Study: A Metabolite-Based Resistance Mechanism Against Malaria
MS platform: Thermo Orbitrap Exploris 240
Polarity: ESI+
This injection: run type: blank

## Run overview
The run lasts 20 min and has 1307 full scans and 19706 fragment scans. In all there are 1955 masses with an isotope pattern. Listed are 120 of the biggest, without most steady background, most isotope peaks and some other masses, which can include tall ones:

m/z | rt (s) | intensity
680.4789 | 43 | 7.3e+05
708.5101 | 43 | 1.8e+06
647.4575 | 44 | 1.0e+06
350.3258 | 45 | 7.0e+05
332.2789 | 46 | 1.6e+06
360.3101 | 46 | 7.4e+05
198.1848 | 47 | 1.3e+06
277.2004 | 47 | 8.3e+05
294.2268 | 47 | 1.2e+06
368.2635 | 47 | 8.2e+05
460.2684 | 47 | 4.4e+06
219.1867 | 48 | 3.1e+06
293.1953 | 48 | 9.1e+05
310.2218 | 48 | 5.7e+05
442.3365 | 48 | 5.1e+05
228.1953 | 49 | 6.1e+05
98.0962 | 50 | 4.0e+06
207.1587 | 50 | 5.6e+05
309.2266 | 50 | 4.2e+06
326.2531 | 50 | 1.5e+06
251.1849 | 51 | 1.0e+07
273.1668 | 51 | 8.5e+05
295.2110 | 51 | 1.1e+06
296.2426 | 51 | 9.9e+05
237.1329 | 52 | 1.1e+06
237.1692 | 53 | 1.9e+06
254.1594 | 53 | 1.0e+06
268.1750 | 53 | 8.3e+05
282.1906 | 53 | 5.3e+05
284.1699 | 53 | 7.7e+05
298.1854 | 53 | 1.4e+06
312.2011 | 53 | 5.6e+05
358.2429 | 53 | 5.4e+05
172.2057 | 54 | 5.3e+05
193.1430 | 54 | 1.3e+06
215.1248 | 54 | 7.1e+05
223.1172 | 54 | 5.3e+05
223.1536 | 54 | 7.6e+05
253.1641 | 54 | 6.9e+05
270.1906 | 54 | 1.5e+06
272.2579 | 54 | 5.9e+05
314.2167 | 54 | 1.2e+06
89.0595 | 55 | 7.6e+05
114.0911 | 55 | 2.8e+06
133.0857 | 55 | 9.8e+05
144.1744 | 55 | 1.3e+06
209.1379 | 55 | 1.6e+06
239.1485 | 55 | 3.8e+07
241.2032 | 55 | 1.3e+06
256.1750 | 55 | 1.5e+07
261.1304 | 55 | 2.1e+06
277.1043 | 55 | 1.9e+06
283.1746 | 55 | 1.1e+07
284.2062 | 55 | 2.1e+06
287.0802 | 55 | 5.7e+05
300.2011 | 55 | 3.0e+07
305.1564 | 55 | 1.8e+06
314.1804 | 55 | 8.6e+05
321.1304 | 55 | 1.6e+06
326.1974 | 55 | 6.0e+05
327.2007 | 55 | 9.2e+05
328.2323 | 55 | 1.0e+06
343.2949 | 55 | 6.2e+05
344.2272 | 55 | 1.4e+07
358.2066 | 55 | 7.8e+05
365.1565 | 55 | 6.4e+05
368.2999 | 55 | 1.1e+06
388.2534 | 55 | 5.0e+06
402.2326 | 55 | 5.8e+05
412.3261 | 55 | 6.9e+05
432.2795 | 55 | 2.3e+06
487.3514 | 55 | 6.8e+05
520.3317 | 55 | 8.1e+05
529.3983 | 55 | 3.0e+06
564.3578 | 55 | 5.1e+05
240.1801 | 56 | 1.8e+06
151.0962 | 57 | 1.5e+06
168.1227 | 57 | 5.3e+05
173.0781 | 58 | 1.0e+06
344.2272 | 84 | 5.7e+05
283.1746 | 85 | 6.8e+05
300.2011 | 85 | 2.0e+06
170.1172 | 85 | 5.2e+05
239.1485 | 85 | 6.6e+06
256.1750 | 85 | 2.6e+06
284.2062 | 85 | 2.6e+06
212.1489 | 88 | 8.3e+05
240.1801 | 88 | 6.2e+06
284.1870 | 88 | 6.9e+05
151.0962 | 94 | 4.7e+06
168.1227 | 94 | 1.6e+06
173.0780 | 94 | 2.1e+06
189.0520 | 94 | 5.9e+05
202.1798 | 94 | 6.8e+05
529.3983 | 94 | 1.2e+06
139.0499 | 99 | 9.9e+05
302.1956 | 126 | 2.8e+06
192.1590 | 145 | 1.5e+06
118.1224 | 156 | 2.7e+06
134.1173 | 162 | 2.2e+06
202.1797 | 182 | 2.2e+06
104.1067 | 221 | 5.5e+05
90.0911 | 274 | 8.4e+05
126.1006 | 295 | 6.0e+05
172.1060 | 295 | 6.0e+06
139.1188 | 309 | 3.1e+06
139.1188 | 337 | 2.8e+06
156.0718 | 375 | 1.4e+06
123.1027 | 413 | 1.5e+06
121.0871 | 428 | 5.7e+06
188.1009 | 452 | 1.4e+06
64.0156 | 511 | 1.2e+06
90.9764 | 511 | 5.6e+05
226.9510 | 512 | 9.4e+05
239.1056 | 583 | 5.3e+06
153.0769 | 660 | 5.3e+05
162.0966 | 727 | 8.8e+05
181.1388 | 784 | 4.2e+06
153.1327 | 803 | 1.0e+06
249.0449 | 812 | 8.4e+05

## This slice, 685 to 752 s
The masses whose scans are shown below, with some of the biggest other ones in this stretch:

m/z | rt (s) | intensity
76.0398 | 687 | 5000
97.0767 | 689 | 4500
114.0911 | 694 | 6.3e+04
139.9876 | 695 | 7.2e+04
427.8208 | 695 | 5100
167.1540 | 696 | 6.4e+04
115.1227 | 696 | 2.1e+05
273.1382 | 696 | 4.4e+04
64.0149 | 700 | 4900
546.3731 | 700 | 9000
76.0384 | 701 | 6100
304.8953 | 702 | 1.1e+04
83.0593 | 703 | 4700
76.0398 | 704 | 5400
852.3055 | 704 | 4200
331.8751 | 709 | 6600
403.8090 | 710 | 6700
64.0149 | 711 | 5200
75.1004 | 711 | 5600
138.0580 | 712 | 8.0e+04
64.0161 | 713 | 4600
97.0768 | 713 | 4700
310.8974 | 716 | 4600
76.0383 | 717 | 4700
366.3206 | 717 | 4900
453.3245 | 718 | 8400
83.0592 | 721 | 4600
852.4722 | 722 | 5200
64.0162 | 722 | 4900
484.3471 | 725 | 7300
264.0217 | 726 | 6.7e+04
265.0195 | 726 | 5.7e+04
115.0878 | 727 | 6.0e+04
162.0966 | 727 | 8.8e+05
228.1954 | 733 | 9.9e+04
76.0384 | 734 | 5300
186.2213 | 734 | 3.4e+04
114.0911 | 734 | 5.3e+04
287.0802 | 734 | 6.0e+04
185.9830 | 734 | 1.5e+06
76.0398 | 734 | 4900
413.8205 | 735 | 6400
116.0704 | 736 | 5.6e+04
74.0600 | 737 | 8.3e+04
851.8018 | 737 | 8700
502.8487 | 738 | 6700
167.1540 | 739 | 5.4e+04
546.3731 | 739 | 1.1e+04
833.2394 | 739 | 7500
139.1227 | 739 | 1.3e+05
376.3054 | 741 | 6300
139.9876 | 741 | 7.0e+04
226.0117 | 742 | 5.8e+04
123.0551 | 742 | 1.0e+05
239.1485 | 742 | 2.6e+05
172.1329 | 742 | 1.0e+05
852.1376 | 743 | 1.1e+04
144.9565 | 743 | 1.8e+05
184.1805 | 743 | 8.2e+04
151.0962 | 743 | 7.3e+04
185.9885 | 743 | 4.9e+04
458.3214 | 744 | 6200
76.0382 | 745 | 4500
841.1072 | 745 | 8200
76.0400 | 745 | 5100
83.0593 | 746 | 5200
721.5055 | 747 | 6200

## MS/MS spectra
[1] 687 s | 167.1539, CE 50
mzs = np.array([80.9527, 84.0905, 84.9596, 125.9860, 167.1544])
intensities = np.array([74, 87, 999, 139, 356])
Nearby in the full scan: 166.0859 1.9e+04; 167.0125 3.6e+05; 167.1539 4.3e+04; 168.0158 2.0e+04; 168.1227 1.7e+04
Reads as inorganic or metal-containing ion. This scan alone may not settle the call. Estimated probability 0.78. The spectrum may be mixed.

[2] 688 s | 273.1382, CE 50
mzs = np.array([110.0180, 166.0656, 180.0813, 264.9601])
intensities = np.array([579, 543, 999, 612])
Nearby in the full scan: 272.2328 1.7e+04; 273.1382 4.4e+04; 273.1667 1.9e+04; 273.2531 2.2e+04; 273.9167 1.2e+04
Likely formula C19H16N2 ([M+H]+, ion C19H17N2+). This scan alone may not settle the call. Estimated probability 0.82. The spectrum may be mixed.
Ranked candidates for C19H16N2 [M+H]+:
- 9-(2-pyridin-2-ylethyl)carbazole, c1ccc(CCn2c3ccccc3c3ccccc32)nc1 (0.27)
- 9-(2-pyridin-4-ylethyl)carbazole, c1ccc2c(c1)c1ccccc1n2CCc1ccncc1 (0.16)
- 3-(carbazol-9-ylmethyl)aniline, Nc1cccc(Cn2c3ccccc3c3ccccc32)c1 (0.05)
- something else (0.52)
Assigned peaks:
- 166.0656 C12H8N+
- 180.0813 C13H10N+ loss of C6H7N

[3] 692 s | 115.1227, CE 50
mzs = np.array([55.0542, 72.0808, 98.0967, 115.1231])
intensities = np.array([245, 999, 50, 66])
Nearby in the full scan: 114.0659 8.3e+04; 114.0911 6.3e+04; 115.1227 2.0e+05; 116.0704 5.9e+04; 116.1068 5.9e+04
Likely formula C6H14N2 ([M+H]+, ion C6H15N2+). Estimated probability 0.74.
Ranked candidates for C6H14N2 [M+H]+:
- 2,4,5-trimethylimidazolidine, CC1NC(C)C(C)N1 (0.05)
- 2-methyl-1,3-diazepane, CC1NCCCCN1 (0.04)
- N'-ethenylbutane-1,4-diamine, C=CNCCCCN (0.04)
- 2-(aziridin-1-yl)-2-methylpropan-1-amine, CC(C)(CN)N1CC1 (0.03)
- something else (0.84)
Assigned peaks:
- 55.0542 C4H7+ loss of C2H8N2
- 72.0808 C4H10N+ loss of C2H5N
- 98.0967 C6H12N+ loss of NH3
- 115.1231 C6H15N2+ precursor

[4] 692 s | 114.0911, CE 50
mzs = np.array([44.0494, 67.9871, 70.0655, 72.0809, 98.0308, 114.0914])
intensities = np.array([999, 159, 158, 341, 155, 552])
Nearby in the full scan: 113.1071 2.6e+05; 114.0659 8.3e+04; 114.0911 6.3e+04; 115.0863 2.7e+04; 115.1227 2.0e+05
Likely formula C6H11NO ([M+H]+, ion C6H12NO+). Estimated probability 0.89. The spectrum may be mixed.
Assigned peaks:
- 44.0494 C2H6N+ loss of C4H6O
- 70.0655 C4H8N+ loss of C2H4O
- 72.0809 C4H10N+ loss of C2H2O
- 114.0914 C6H12NO+ precursor

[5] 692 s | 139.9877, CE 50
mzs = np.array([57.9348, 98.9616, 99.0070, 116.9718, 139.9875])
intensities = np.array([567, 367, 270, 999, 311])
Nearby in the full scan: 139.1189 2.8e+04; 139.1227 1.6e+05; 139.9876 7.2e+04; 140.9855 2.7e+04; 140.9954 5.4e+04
Reads as inorganic or metal-containing ion. Estimated probability 0.80.

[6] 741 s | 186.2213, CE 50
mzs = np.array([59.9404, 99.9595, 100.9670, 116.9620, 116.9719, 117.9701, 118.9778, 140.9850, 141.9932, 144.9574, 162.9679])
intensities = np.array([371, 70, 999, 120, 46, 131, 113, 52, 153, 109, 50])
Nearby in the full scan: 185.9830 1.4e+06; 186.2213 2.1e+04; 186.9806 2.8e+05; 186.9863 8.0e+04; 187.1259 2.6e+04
Ion formula probably C12H28N+. This spectrum alone may not be enough to confirm it. Some main peaks are unassigned, so the spectrum may be mixed. The spectrum may be mixed.

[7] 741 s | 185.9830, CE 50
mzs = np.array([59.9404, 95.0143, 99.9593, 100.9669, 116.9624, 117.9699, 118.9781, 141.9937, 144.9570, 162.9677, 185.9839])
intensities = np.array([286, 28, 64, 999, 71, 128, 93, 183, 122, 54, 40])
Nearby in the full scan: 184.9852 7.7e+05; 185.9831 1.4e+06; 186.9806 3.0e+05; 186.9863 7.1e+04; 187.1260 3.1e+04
Reads as inorganic or metal-containing ion. Estimated probability 0.80.

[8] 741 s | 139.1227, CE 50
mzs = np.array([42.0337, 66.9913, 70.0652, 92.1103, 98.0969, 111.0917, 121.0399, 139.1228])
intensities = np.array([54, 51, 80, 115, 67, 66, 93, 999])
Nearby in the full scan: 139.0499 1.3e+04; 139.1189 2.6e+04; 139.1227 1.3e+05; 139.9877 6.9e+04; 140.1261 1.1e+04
Ion formula C8H15N2+; adduct and structure open. Estimated probability 0.99.
Assigned peaks:
- 42.0337 C2H4N+ loss of C6H11N
- 70.0652 C4H8N+ loss of C4H7N
- 98.0969 C6H12N+ loss of C2H3N
- 111.0917 C6H11N2+ loss of C2H4
- 139.1228 C8H15N2+ precursor

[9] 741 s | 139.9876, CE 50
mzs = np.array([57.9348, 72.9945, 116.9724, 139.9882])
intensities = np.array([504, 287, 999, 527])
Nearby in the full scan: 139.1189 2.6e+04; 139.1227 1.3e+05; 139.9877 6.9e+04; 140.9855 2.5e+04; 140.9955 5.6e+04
Reads as inorganic or metal-containing ion. This scan alone may not settle the call. Estimated probability 0.78.

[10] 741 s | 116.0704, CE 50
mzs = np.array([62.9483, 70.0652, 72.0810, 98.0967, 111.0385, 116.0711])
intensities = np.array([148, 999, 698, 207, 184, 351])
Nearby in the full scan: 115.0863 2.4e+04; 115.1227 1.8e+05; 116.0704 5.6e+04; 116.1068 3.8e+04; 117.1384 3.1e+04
Likely formula C5H9NO2 ([M+H]+, ion C5H10NO2+). Estimated probability 0.81.
Assigned peaks:
- 70.0652 C4H8N+ loss of CH2O2
- 72.0810 C4H10N+ loss of CO2
- 116.0711 C5H10NO2+ precursor

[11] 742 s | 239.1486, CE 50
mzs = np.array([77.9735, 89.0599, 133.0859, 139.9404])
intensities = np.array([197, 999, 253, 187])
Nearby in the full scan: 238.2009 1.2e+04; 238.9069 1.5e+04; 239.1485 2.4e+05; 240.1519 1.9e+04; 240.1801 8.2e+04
Likely formula C10H22O6 ([M+H]+, ion C10H23O6+). Estimated probability 0.89.
Ranked candidates for C10H22O6 [M+H]+:
- pentaethylene glycol, OCCOCCOCCOCCOCCO (0.37)
- something else (0.63)
Assigned peaks:
- 89.0599 C4H9O2+
- 133.0859 C6H13O3+

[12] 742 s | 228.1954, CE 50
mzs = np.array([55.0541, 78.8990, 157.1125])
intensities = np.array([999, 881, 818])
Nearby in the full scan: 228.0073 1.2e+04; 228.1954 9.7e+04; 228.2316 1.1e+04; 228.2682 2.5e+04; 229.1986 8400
Ion formula probably C13H26NO2+.

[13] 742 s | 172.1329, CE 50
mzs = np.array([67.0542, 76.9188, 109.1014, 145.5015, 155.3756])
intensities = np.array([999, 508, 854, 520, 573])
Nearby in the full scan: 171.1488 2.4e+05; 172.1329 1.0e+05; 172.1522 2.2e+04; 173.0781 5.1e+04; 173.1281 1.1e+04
Ion formula C9H18NO2+; adduct and structure open. Estimated probability 0.99.
Assigned peaks:
- 67.0542 C5H7+
- 109.1014 C8H13+ loss of CH5NO2

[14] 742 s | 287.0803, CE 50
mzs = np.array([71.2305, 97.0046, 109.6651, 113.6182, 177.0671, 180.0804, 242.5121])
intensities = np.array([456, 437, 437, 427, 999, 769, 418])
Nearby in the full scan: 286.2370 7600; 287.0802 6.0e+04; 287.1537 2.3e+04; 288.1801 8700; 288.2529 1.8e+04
Ion formula probably C9H21O6P2+. This scan alone may not settle the call. Some main peaks are unassigned, so the spectrum may be mixed.

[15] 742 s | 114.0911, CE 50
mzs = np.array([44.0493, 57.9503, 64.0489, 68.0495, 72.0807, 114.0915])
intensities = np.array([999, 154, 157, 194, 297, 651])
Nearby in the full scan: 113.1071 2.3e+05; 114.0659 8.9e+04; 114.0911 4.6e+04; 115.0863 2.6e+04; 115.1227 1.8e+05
Likely formula C6H11NO ([M+H]+, ion C6H12NO+). Estimated probability 0.85. The spectrum may be mixed.
Ranked candidates for C6H11NO [M+H]+:
- 1-(2,3-dimethylaziridin-1-yl)ethanone, CC(=O)N1C(C)C1C (0.09)
- 1-(2,2-dimethylaziridin-1-yl)ethanone, CC(=O)N1CC1(C)C (0.08)
- N-acetylpyrrolidine, CC(=O)N1CCCC1 (0.03)
- something else (0.80)
Assigned peaks:
- 44.0493 C2H6N+ loss of C4H6O
- 68.0495 C4H6N+ loss of C2H6O
- 72.0807 C4H10N+ loss of C2H2O
- 114.0915 C6H12NO+ precursor

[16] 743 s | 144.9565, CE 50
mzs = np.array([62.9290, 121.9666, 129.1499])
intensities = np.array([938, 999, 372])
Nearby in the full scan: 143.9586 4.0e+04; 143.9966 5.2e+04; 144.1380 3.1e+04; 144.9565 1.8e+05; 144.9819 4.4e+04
Reads as inorganic or metal-containing ion. This scan alone may not settle the call. Estimated probability 0.78.

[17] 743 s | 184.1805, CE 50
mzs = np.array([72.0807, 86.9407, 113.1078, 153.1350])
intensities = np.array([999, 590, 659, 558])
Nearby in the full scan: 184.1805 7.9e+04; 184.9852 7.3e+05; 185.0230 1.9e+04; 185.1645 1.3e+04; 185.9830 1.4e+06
Likely formula C10H21N3 ([M+H]+, ion C10H22N3+). Estimated probability 0.71.
Assigned peaks:
- 72.0807 C4H10N+
- 113.1078 C6H13N2+ loss of C4H9N

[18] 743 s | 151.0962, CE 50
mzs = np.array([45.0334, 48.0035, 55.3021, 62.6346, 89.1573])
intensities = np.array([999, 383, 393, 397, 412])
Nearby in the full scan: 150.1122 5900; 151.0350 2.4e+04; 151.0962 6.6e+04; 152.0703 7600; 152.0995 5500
Likely formula C6H14O4 ([M+H]+, ion C6H15O4+). Some main peaks are unassigned, so the spectrum may be mixed.

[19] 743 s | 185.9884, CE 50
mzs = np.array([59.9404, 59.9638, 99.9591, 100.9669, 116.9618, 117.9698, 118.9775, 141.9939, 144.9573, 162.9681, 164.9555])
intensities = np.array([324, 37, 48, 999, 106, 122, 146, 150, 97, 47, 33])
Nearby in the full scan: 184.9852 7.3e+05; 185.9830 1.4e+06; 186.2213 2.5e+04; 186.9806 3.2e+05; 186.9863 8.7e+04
Reads as inorganic or metal-containing ion. Estimated probability 0.80. The spectrum may be mixed.

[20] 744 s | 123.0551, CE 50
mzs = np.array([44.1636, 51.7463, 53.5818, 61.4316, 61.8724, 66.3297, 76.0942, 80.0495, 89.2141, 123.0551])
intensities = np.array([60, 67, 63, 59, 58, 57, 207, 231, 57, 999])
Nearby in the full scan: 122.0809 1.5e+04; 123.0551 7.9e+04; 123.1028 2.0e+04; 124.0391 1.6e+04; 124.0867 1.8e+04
Ion formula C6H7N2O+; adduct and structure open. This scan alone may not settle the call.

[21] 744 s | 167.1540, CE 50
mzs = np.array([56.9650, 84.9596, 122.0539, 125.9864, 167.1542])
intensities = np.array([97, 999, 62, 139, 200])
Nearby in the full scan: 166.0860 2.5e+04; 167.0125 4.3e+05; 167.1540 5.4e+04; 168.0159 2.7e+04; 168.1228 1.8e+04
Reads as inorganic or metal-containing ion. Estimated probability 0.80. The spectrum may be mixed.

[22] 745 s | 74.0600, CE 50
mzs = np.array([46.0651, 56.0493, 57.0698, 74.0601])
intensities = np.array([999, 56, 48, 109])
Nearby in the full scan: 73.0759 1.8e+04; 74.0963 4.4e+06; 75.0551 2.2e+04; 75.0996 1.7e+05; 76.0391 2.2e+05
Likely formula C3H7NO ([M+H]+, ion C3H8NO+). Estimated probability 0.98. The spectrum may be mixed.
Ranked candidates for C3H7NO [M+H]+:
- Dimethylformamide, CN(C)C=O (0.49)
- N-Methylacetamide, CNC(C)=O (0.11)
- something else (0.40)
Assigned peaks:
- 46.0651 C2H8N+ loss of CO
- 56.0493 C3H6N+ loss of H2O
- 74.0601 C3H8NO+ precursor

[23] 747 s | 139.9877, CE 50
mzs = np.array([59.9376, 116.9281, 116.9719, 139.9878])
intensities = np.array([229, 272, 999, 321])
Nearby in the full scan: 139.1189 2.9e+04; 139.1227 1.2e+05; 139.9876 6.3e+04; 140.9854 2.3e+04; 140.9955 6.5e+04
Reads as inorganic or metal-containing ion. This scan alone may not settle the call. Estimated probability 0.78.

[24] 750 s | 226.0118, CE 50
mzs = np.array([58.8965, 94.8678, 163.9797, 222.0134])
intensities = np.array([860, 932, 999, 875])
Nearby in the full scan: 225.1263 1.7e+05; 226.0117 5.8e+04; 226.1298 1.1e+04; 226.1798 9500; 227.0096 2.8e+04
Reads as inorganic or metal-containing ion. Estimated probability 0.65.

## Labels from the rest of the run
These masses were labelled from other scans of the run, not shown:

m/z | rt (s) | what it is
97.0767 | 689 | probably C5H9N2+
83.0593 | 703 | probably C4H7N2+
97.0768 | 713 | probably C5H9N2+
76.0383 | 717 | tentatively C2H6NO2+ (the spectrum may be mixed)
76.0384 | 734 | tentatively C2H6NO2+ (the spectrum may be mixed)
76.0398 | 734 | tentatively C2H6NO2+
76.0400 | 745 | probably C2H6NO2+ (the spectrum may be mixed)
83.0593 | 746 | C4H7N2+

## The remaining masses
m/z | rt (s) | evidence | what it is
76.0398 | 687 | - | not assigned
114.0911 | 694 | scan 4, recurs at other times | probably C6H11NO [M+H]+ (the spectrum may be mixed) (perhaps background, or a peak's tail)
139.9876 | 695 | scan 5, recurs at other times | probably an inorganic or metal-containing ion (perhaps background, or a peak's tail)
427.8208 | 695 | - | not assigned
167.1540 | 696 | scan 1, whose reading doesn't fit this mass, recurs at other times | not assigned (perhaps background, or a peak's tail)
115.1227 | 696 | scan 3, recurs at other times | probably C6H14N2 [M+H]+ (perhaps background, or a peak's tail)
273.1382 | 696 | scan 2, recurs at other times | probably C19H16N2 [M+H]+ (the spectrum may be mixed) (perhaps background, or a peak's tail)
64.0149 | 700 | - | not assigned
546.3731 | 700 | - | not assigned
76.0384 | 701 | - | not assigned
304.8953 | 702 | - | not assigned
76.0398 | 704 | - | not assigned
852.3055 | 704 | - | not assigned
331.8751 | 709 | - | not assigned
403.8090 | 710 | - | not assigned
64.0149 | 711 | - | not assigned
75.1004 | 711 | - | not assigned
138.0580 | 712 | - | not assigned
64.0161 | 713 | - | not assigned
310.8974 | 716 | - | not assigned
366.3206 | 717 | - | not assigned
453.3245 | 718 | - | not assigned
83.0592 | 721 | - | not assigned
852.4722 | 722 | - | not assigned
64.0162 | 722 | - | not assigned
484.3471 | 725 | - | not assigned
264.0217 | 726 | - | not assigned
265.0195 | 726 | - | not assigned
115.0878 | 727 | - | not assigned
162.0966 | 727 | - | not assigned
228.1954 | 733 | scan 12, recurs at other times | tentatively C13H26NO2+ (perhaps background, or a peak's tail)
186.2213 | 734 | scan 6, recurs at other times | tentatively C12H28N+ (the spectrum may be mixed) (perhaps background, or a peak's tail)
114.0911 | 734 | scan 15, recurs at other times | probably C6H11NO [M+H]+ (the spectrum may be mixed) (perhaps background, or a peak's tail)
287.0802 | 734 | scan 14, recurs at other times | tentatively C9H21O6P2+ (the spectrum may be mixed) (perhaps background, or a peak's tail)
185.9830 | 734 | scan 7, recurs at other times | probably an inorganic or metal-containing ion (perhaps background, or a peak's tail)
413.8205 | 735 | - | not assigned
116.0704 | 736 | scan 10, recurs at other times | probably C5H9NO2 [M+H]+ (perhaps background, or a peak's tail)
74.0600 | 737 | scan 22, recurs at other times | probably C3H7NO [M+H]+ (the spectrum may be mixed) (perhaps background, or a peak's tail)
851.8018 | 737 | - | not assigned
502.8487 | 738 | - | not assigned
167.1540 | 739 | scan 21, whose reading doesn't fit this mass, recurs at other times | not assigned (perhaps background, or a peak's tail)
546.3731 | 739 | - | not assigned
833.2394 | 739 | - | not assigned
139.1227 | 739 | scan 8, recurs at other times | C8H15N2+ (perhaps background, or a peak's tail)
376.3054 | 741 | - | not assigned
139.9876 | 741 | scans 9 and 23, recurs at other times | probably an inorganic or metal-containing ion (perhaps background, or a peak's tail)
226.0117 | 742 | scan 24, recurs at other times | probably an inorganic or metal-containing ion (perhaps background, or a peak's tail)
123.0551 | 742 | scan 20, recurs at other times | probably C6H7N2O+ (perhaps background, or a peak's tail)
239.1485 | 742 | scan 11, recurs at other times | probably C10H22O6 [M+H]+ (perhaps background, or a peak's tail)
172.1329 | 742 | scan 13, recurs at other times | C9H18NO2+ (perhaps background, or a peak's tail)
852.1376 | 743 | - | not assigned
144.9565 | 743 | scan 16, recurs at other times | probably an inorganic or metal-containing ion (perhaps background, or a peak's tail)
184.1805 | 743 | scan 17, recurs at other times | probably C10H21N3 [M+H]+ (perhaps background, or a peak's tail)
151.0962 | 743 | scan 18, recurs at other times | probably C6H14O4 [M+H]+ (the spectrum may be mixed) (perhaps background, or a peak's tail)
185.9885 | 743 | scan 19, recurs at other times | probably an inorganic or metal-containing ion (perhaps background, or a peak's tail)
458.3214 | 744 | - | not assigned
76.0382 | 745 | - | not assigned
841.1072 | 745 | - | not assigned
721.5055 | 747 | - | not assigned